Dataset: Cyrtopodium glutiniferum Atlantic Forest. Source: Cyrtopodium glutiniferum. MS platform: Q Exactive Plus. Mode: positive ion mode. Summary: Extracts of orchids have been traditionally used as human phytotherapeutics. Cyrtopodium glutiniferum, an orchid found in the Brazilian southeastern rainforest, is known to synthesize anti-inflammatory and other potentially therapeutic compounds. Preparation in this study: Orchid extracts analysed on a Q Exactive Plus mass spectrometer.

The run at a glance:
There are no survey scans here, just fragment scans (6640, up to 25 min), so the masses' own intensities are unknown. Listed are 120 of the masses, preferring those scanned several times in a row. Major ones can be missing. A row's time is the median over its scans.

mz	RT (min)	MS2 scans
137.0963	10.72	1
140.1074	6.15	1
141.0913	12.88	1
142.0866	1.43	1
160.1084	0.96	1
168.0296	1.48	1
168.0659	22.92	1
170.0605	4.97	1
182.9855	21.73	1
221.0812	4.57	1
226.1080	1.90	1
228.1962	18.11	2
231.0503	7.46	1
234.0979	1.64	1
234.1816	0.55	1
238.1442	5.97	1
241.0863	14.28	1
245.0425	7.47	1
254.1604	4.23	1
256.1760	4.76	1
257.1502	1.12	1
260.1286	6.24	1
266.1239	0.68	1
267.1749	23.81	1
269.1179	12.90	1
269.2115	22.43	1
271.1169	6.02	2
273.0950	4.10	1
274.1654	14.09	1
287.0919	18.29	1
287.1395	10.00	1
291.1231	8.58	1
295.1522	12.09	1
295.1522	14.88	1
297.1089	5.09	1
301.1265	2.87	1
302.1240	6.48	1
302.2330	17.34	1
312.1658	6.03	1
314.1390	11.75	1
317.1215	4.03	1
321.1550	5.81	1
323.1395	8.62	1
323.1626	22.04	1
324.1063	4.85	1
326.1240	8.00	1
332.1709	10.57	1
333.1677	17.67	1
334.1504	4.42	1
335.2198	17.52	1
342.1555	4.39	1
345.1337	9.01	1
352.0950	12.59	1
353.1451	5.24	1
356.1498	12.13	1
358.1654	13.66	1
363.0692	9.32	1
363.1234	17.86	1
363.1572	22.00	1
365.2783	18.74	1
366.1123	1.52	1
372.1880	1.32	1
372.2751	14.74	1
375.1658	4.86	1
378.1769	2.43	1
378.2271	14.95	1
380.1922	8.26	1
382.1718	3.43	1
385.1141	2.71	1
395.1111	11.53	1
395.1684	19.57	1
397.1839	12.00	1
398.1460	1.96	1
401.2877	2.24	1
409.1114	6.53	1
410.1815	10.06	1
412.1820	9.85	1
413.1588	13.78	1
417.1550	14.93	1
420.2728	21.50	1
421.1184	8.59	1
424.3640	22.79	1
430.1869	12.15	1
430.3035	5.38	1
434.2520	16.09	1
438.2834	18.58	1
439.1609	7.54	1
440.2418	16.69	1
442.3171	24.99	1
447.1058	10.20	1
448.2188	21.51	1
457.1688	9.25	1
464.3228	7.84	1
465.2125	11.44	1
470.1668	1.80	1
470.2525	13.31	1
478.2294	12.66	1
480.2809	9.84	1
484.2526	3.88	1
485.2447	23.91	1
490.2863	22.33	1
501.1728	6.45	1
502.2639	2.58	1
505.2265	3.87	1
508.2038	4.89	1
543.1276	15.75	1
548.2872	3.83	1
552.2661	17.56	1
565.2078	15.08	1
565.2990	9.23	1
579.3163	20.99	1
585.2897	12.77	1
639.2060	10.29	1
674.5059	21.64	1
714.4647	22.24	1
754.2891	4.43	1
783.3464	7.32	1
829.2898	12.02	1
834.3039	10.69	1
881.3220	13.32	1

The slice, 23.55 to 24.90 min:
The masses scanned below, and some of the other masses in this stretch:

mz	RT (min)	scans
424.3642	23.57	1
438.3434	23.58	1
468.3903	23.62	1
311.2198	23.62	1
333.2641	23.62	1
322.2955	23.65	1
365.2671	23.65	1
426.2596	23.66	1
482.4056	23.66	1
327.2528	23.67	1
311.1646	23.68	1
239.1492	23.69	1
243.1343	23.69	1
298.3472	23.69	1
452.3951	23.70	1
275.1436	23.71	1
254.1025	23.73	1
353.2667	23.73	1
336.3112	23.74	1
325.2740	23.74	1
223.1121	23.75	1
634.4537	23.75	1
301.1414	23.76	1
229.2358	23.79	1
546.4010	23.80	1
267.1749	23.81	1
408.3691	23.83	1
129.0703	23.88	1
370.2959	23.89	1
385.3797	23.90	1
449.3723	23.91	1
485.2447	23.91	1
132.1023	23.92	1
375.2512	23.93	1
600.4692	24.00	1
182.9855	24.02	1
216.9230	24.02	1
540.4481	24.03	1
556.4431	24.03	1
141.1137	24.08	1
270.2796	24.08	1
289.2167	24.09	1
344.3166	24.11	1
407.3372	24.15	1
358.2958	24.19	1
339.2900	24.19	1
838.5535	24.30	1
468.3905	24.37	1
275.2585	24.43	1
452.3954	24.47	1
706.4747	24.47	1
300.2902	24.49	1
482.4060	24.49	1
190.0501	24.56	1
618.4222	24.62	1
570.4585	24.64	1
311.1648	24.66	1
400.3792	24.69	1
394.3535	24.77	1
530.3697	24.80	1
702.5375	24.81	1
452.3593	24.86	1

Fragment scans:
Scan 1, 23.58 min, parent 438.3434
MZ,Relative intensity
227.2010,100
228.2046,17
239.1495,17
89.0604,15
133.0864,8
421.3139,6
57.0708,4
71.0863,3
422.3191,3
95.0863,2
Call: Likely CCCCCCCCCCCC(=O)OCCOCCOCCOCCOCCO or a close isomer (C22H44O7, [M+NH4]+). Likely class: Fatty Acyls.
Annotated peaks:
- m/z 89.0604 C4H9O2+
- m/z 133.0864 C6H13O3+
- m/z 227.2010 C14H27O2+
- m/z 239.1495 C10H23O6+

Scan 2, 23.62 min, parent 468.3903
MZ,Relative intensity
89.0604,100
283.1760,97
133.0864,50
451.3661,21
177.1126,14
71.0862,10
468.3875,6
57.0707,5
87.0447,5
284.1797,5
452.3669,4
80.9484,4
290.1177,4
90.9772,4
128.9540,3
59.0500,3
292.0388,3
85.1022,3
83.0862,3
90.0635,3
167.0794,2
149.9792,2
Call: Likely formula C24H50O7 ([M+NH4]+, ion C24H54NO7+). Likely class: Organooxygen compounds.
Annotated peaks:
- m/z 57.0707 C4H9+
- m/z 71.0862 C5H11+
- m/z 87.0447 C4H7O2+
- m/z 283.1760 C12H27O7+
- m/z 451.3661 C24H51O7+ loss of NH3
- m/z 468.3875 C24H54NO7+ (precursor)
Chance of each structure for C24H50O7 [M+NH4]+:
- 0.23 Hexaethylene glycol monododecyl ether, CCCCCCCCCCCCOCCOCCOCCOCCOCCOCCO
- 0.05 CCCCCCCCCCC(C)OCCOCCOCCOCCOCCOCCO (in silico)
- 0.72 none of these

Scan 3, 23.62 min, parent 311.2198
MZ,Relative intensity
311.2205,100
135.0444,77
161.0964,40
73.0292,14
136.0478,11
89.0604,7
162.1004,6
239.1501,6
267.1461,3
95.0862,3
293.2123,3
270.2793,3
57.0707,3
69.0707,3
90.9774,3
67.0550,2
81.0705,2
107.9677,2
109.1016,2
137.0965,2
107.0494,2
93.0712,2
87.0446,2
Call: Likely formula C16H32O4 ([M+Na]+, ion C16H32NaO4+).

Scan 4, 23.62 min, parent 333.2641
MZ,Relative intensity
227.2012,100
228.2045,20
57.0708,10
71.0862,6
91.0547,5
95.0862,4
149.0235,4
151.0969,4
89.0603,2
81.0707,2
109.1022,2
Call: Tentatively 2-[2-(2-hydroxyethoxy)ethoxy]ethyl dodecanoate, CCCCCCCCCCCC(=O)OCCOCCOCCO or a related isomer (C18H36O5, [M+H]+). Likely class: Fatty Acyls.
Annotated peaks:
- m/z 57.0708 C4H9+
- m/z 71.0862 C5H11+
- m/z 91.0547 C7H7+
- m/z 227.2012 C14H27O2+

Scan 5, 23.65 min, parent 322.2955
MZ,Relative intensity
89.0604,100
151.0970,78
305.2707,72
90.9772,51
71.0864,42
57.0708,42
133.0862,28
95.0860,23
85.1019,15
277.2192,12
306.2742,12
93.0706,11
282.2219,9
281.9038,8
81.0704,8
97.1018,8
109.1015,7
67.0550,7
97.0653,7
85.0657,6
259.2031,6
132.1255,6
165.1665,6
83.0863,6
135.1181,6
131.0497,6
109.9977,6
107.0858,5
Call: Tentatively 2-[2-(2-undecoxyethoxy)ethoxy]ethanol, CCCCCCCCCCCOCCOCCOCCO or a related isomer (C17H36O4, [M+NH4]+). Likely class: Organooxygen compounds.
Annotated peaks:
- m/z 57.0708 C4H9+
- m/z 67.0550 C5H7+
- m/z 71.0864 C5H11+
- m/z 81.0704 C6H9+
- m/z 83.0863 C6H11+
- m/z 85.0657 C5H9O+
- m/z 85.1019 C6H13+
- m/z 93.0706 C7H9+
- m/z 95.0860 C7H11+
- m/z 97.0653 C6H9O+
- m/z 97.1018 C7H13+
- m/z 107.0858 C8H11+
- m/z 109.1015 C8H13+
- m/z 135.1181 C10H15+
- m/z 151.0970 C6H15O4+
- m/z 305.2707 C17H37O4+ loss of NH3

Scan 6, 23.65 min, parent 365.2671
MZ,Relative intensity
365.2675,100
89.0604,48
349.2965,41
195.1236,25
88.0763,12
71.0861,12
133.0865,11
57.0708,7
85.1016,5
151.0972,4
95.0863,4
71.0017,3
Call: Ion formula probably C20H38NaO4+.
Annotated peaks:
- m/z 57.0708 C4H9+
- m/z 71.0861 C5H11+
- m/z 85.1016 C6H13+
- m/z 95.0863 C7H11+
- m/z 151.0972 C6H15O4+
- m/z 365.2675 C20H38NaO4+ (precursor)

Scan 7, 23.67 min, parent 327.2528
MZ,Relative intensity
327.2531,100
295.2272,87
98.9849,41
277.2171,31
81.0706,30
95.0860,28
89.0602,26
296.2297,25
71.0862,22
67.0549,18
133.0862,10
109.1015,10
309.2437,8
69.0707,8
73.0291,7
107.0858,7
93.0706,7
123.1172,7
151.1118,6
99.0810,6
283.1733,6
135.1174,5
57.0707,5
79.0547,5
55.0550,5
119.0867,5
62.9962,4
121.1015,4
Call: Losses from the precursor: CH4O to 295.2272. Low-mass fragments fit 135.1174 C10H15+, 133.0862 C6H13O3+, 123.1172 C9H15+, 121.1015 C9H13+, 109.1015 C8H13+, 107.0858 C8H11+, 99.0810 C6H11O+, 95.0860 C7H11+, 93.0706 C7H9+, 89.0602 C4H9O2+, 81.0706 C6H9+, 79.0547 C6H7+, 73.0291 C3H5O2+, 71.0862 C5H11+, 69.0707 C5H9+, 67.0549 C5H7+, 55.0550 C4H7+.

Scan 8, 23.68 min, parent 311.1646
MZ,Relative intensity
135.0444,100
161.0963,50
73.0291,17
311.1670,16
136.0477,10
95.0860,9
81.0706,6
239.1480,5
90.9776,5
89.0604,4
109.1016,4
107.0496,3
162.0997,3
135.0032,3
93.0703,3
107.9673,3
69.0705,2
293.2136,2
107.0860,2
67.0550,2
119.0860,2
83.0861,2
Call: [M+H]+ of C20H22O3; best candidate, uncertain: Avobenzone, COc1ccc(C(=O)CC(=O)c2ccc(C(C)(C)C)cc2)cc1. Likely class: Linear 1,3-diarylpropanoids.
Annotated peaks:
- m/z 73.0291 C3H5O2+
- m/z 81.0706 C6H9+
- m/z 95.0860 C7H11+
- m/z 135.0444 C8H7O2+
- m/z 161.0963 C11H13O+
- m/z 311.1670 C20H23O3+ (precursor)
Chance of each structure for C20H22O3 [M+H]+:
- 0.53 Avobenzone, COc1ccc(C(=O)CC(=O)c2ccc(C(C)(C)C)cc2)cc1
- 0.47 none of these

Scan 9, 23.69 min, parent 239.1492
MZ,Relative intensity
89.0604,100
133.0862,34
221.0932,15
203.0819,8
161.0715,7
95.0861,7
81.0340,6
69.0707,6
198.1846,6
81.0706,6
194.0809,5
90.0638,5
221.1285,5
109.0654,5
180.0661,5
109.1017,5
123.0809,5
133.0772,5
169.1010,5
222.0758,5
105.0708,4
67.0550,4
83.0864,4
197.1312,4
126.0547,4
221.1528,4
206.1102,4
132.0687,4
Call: Tentatively pentaethylene glycol, OCCOCCOCCOCCOCCO or a related isomer (C10H22O6, [M+H]+). Likely class: Organooxygen compounds.
Annotated peaks:
- m/z 69.0707 C5H9+
- m/z 81.0340 C5H5O+
- m/z 81.0706 C6H9+
- m/z 89.0604 C4H9O2+
- m/z 95.0861 C7H11+
- m/z 105.0708 C8H9+
- m/z 109.0654 C7H9O+
- m/z 109.1017 C8H13+
- m/z 123.0809 C8H11O+
- m/z 133.0862 C6H13O3+
Chance of each structure for C10H22O6 [M+H]+:
- 0.43 pentaethylene glycol, OCCOCCOCCOCCOCCO
- 0.57 none of these

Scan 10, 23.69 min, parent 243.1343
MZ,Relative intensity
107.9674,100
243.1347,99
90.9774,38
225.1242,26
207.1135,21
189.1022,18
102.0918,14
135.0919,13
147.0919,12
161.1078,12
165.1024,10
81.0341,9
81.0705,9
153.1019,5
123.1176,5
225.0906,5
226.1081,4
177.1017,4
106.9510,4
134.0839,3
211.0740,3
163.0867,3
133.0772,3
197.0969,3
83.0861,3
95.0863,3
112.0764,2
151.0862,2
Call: Ion formula probably C11H19N2O4+.

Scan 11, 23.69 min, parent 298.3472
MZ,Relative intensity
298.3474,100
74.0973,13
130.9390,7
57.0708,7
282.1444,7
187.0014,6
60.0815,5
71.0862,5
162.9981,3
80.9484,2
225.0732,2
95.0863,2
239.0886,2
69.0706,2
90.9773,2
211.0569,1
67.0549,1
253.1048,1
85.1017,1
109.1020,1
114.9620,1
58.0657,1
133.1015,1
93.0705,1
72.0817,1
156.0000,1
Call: Ion formula C20H44N+; adduct and structure open.

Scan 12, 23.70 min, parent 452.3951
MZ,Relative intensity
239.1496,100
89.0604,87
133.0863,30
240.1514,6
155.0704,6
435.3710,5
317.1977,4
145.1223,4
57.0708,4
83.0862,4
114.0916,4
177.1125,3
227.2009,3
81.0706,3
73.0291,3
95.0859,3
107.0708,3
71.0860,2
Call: Likely CCCCCCCCCCCCCCOCCOCCOCCOCCOCCO or a close isomer (C24H50O6, [M+NH4]+). Likely class: Organooxygen compounds.
Annotated peaks:
- m/z 145.1223 C8H17O2+
- m/z 155.0704 C8H11O3+
- m/z 239.1496 C10H23O6+
- m/z 435.3710 C24H51O6+ loss of NH3

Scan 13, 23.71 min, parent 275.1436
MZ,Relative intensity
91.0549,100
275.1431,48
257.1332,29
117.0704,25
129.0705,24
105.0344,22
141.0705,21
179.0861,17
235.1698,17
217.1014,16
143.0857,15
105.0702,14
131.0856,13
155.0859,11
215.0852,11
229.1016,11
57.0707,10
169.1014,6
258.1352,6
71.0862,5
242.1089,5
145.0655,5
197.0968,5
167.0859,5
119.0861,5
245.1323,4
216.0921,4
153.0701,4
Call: Likely formula C20H18O ([M+H]+, ion C20H19O+).
Annotated peaks:
- m/z 57.0707 C4H9+
- m/z 71.0862 C5H11+
- m/z 91.0549 C7H7+
- m/z 105.0344 C7H5O+
- m/z 105.0702 C8H9+
- m/z 117.0704 C9H9+
- m/z 119.0861 C9H11+
- m/z 129.0705 C10H9+
- m/z 131.0856 C10H11+
- m/z 141.0705 C11H9+
- m/z 143.0857 C11H11+
- m/z 145.0655 C10H9O+
- m/z 155.0859 C12H11+
- m/z 167.0859 C13H11+
- m/z 169.1014 C13H13+
- m/z 179.0861 C14H11+ loss of C6H8O
- m/z 197.0968 C14H13O+ loss of C6H6
- m/z 217.1014 C17H13+ loss of C3H6O
- m/z 229.1016 C18H13+ loss of C2H6O
- m/z 257.1332 C20H17+ loss of H2O
- m/z 275.1431 C20H19O+ (precursor)

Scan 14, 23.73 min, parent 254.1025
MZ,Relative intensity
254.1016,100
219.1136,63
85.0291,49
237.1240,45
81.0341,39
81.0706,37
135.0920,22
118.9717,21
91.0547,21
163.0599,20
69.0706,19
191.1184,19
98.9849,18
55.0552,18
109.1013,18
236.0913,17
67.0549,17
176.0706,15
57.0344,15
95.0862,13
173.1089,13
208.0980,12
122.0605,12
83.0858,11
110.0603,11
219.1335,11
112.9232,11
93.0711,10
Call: Losses from the precursor: CH2O2 to 208.0980, C5H8O4 to 122.0605. Low-mass fragments fit 135.0920 C8H11N2+, 122.0605 C7H8NO+, 110.0603 C6H8NO+, 109.1013 C8H13+, 95.0862 C7H11+, 91.0547 C7H7+, 85.0291 C4H5O2+, 83.0858 C6H11+, 81.0706 C6H9+, 81.0341 C5H5O+, 69.0706 C5H9+, 67.0549 C5H7+.

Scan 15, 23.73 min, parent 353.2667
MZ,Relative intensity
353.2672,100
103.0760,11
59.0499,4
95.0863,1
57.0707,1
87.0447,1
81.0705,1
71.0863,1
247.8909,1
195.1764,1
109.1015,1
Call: Low-mass fragments fit 109.1015 C8H13+, 103.0760 C5H11O2+, 95.0863 C7H11+, 87.0447 C4H7O2+, 81.0705 C6H9+, 71.0863 C5H11+, 59.0499 C3H7O+. Candidate ion formulas, none certain: C19H38NaO4+ 0.26.

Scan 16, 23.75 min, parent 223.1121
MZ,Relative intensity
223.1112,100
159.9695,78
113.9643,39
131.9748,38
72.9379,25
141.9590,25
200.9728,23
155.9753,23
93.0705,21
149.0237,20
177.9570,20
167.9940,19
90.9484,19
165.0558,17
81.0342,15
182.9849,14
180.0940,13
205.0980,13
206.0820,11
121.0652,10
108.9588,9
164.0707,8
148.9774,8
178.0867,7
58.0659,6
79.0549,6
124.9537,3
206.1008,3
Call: Low-mass fragments fit 79.0549 C6H7+, 58.0659 C3H8N+.

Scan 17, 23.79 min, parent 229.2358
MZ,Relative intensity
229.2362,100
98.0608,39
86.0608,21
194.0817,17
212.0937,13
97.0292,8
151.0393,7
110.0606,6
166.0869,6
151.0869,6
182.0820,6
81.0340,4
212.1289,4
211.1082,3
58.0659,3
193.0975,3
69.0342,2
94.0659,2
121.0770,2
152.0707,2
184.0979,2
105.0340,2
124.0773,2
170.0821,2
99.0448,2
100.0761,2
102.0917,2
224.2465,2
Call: Unknown.

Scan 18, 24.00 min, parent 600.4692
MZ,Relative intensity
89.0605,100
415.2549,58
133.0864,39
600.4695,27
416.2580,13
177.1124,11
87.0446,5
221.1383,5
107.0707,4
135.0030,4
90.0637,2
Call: Likely Polidocanol, CCCCCCCCCCCCOCCOCCOCCOCCOCCOCCOCCOCCOCCO or a close isomer (C30H62O10, [M+NH4]+). Likely class: Organooxygen compounds.
Annotated peaks:
- m/z 87.0446 C4H7O2+
- m/z 89.0605 C4H9O2+
- m/z 107.0707 C4H11O3+
- m/z 133.0864 C6H13O3+
- m/z 177.1124 C8H17O4+
- m/z 415.2549 C18H39O10+
- m/z 600.4695 C30H66NO10+ (precursor)

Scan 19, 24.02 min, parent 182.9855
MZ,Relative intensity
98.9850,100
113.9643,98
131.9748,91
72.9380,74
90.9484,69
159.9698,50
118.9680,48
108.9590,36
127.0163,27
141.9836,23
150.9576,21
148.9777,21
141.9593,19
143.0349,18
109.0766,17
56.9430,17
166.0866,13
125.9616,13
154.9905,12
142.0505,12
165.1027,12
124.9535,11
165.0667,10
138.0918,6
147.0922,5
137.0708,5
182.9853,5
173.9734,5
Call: Reads as inorganic or metal-containing ion.

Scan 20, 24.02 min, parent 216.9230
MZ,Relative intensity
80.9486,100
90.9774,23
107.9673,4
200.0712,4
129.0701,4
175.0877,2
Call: Likely salt cluster ion: C2H2O4ClNa4+.

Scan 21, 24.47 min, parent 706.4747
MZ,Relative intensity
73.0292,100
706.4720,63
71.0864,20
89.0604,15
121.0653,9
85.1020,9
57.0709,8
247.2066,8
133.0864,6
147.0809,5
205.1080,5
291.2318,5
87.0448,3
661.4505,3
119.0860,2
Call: Candidate ion formulas, none certain: C36H68NO12+ 0.66. Assuming C36H68NO12+: fragment formulas: 247.2066 C17H27O+, 205.1080 C9H17O5+, 147.0809 C10H11O+, 133.0864 C6H13O3+, 121.0653 C8H9O+, 89.0604 C4H9O2+, 85.1020 C6H13+, 73.0292 C3H5O2+, 71.0864 C5H11+, 57.0709 C4H9+.

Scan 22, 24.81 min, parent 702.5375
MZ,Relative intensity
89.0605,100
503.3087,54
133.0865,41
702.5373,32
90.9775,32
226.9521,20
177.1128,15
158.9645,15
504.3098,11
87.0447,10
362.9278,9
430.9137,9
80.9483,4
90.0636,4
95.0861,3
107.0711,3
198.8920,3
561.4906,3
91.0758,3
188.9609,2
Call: Tentatively CCCCCCCCCCCCCOCCOCCOCCOCCOCCOCCOCCOCCOCCOCCOCCO or a related isomer (C35H72O12, [M+NH4]+). Likely class: Organooxygen compounds.
Annotated peaks:
- m/z 87.0447 C4H7O2+
- m/z 89.0605 C4H9O2+
- m/z 133.0865 C6H13O3+
- m/z 177.1128 C8H17O4+
- m/z 503.3087 C22H47O12+
- m/z 702.5373 C35H76NO12+ (precursor)

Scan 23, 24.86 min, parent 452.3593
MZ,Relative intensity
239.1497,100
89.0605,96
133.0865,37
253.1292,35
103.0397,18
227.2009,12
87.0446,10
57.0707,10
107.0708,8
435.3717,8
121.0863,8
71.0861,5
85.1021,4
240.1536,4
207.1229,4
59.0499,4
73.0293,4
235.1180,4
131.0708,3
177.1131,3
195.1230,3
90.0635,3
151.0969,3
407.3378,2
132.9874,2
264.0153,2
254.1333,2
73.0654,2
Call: Ion formula probably C23H50NO7+. The call may need more than this one scan.
Annotated peaks:
- m/z 57.0707 C4H9+
- m/z 71.0861 C5H11+
- m/z 85.1021 C6H13+
- m/z 87.0446 C4H7O2+
- m/z 89.0605 C4H9O2+
- m/z 103.0397 C4H7O3+
- m/z 107.0708 C4H11O3+
- m/z 121.0863 C5H13O3+
- m/z 133.0865 C6H13O3+
- m/z 227.2009 C14H27O2+
- m/z 239.1497 C10H23O6+
- m/z 253.1292 C10H21O7+

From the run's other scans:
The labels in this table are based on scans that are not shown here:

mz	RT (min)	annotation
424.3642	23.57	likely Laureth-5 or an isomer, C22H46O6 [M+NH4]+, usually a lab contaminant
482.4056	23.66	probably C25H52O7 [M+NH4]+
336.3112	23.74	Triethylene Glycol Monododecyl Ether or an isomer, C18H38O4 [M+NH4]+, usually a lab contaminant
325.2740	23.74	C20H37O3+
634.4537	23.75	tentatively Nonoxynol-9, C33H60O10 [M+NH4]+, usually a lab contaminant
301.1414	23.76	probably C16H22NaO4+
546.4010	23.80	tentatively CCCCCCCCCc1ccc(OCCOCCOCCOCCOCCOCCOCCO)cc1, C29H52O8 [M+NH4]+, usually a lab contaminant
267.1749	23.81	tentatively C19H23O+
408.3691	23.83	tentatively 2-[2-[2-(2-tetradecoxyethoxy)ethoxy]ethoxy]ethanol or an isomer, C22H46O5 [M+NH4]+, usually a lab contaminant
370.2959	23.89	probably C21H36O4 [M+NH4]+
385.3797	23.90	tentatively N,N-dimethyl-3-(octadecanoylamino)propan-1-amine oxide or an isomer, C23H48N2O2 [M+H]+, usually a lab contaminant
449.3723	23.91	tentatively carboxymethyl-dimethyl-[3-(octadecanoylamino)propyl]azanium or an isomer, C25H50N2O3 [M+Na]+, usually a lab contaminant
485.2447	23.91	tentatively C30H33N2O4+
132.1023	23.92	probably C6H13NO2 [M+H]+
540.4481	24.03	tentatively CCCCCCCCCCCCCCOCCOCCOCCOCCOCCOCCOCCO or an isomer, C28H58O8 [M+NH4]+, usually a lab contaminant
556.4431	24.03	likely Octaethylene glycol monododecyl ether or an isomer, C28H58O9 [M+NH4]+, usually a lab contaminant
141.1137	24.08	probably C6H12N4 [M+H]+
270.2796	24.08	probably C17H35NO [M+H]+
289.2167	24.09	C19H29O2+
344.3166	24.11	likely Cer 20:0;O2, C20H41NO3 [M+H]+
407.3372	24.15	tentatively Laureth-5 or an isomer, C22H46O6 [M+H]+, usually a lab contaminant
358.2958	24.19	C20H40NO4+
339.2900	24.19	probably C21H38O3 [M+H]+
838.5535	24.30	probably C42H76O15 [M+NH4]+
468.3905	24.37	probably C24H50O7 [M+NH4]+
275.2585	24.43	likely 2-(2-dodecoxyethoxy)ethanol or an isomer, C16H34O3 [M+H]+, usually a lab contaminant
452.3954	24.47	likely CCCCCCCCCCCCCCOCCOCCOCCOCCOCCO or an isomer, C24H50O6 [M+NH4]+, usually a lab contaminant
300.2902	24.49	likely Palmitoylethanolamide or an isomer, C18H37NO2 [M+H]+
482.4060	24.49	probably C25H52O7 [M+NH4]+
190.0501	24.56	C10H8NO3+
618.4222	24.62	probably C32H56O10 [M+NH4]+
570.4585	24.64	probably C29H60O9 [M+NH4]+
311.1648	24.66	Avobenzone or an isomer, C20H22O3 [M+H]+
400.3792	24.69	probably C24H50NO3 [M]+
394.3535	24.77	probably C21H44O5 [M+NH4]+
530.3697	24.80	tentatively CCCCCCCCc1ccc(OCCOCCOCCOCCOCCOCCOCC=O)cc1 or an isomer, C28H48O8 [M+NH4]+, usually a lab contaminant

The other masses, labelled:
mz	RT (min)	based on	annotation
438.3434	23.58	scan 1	likely CCCCCCCCCCCC(=O)OCCOCCOCCOCCOCCO or an isomer, C22H44O7 [M+NH4]+, usually a lab contaminant
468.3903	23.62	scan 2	probably C24H50O7 [M+NH4]+
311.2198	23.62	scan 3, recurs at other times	probably C16H32O4 [M+Na]+ (perhaps background, or a peak's tail)
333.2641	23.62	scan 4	tentatively 2-[2-(2-hydroxyethoxy)ethoxy]ethyl dodecanoate or an isomer, C18H36O5 [M+H]+, usually a lab contaminant
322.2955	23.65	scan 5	tentatively 2-[2-(2-undecoxyethoxy)ethoxy]ethanol or an isomer, C17H36O4 [M+NH4]+, usually a lab contaminant
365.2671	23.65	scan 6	tentatively C20H38NaO4+
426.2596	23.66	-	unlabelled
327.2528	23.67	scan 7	unlabelled
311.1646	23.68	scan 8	tentatively Avobenzone, C20H22O3 [M+H]+
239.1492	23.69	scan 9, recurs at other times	tentatively pentaethylene glycol or an isomer, C10H22O6 [M+H]+, usually a lab contaminant (perhaps background, or a peak's tail)
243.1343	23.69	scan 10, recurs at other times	tentatively C11H19N2O4+ (perhaps background, or a peak's tail)
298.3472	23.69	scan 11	probably C20H44N+
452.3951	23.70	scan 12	likely CCCCCCCCCCCCCCOCCOCCOCCOCCOCCO or an isomer, C24H50O6 [M+NH4]+, usually a lab contaminant
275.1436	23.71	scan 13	probably C20H18O [M+H]+
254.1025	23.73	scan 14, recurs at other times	unlabelled (perhaps background, or a peak's tail)
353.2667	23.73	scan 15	unlabelled
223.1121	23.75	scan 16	unlabelled
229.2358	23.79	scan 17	unlabelled
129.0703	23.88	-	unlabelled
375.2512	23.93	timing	probably [M+Na]+ of the molecule that gives 370.2959 (C21H36O4)
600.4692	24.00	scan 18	likely Polidocanol or an isomer, C30H62O10 [M+NH4]+, usually a lab contaminant
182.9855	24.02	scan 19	probably an inorganic or metal-containing ion
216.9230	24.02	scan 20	probably a salt cluster ion
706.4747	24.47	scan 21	unlabelled
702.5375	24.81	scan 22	tentatively CCCCCCCCCCCCCOCCOCCOCCOCCOCCOCCOCCOCCOCCOCCOCCO or an isomer, C35H72O12 [M+NH4]+, usually a lab contaminant
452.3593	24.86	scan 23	tentatively C23H50NO7+

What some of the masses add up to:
- At 23.89 min, 2 masses probably come from one molecule, C21H36O4: 370.2959 [M+NH4]+ and 375.2512 [M+Na]+.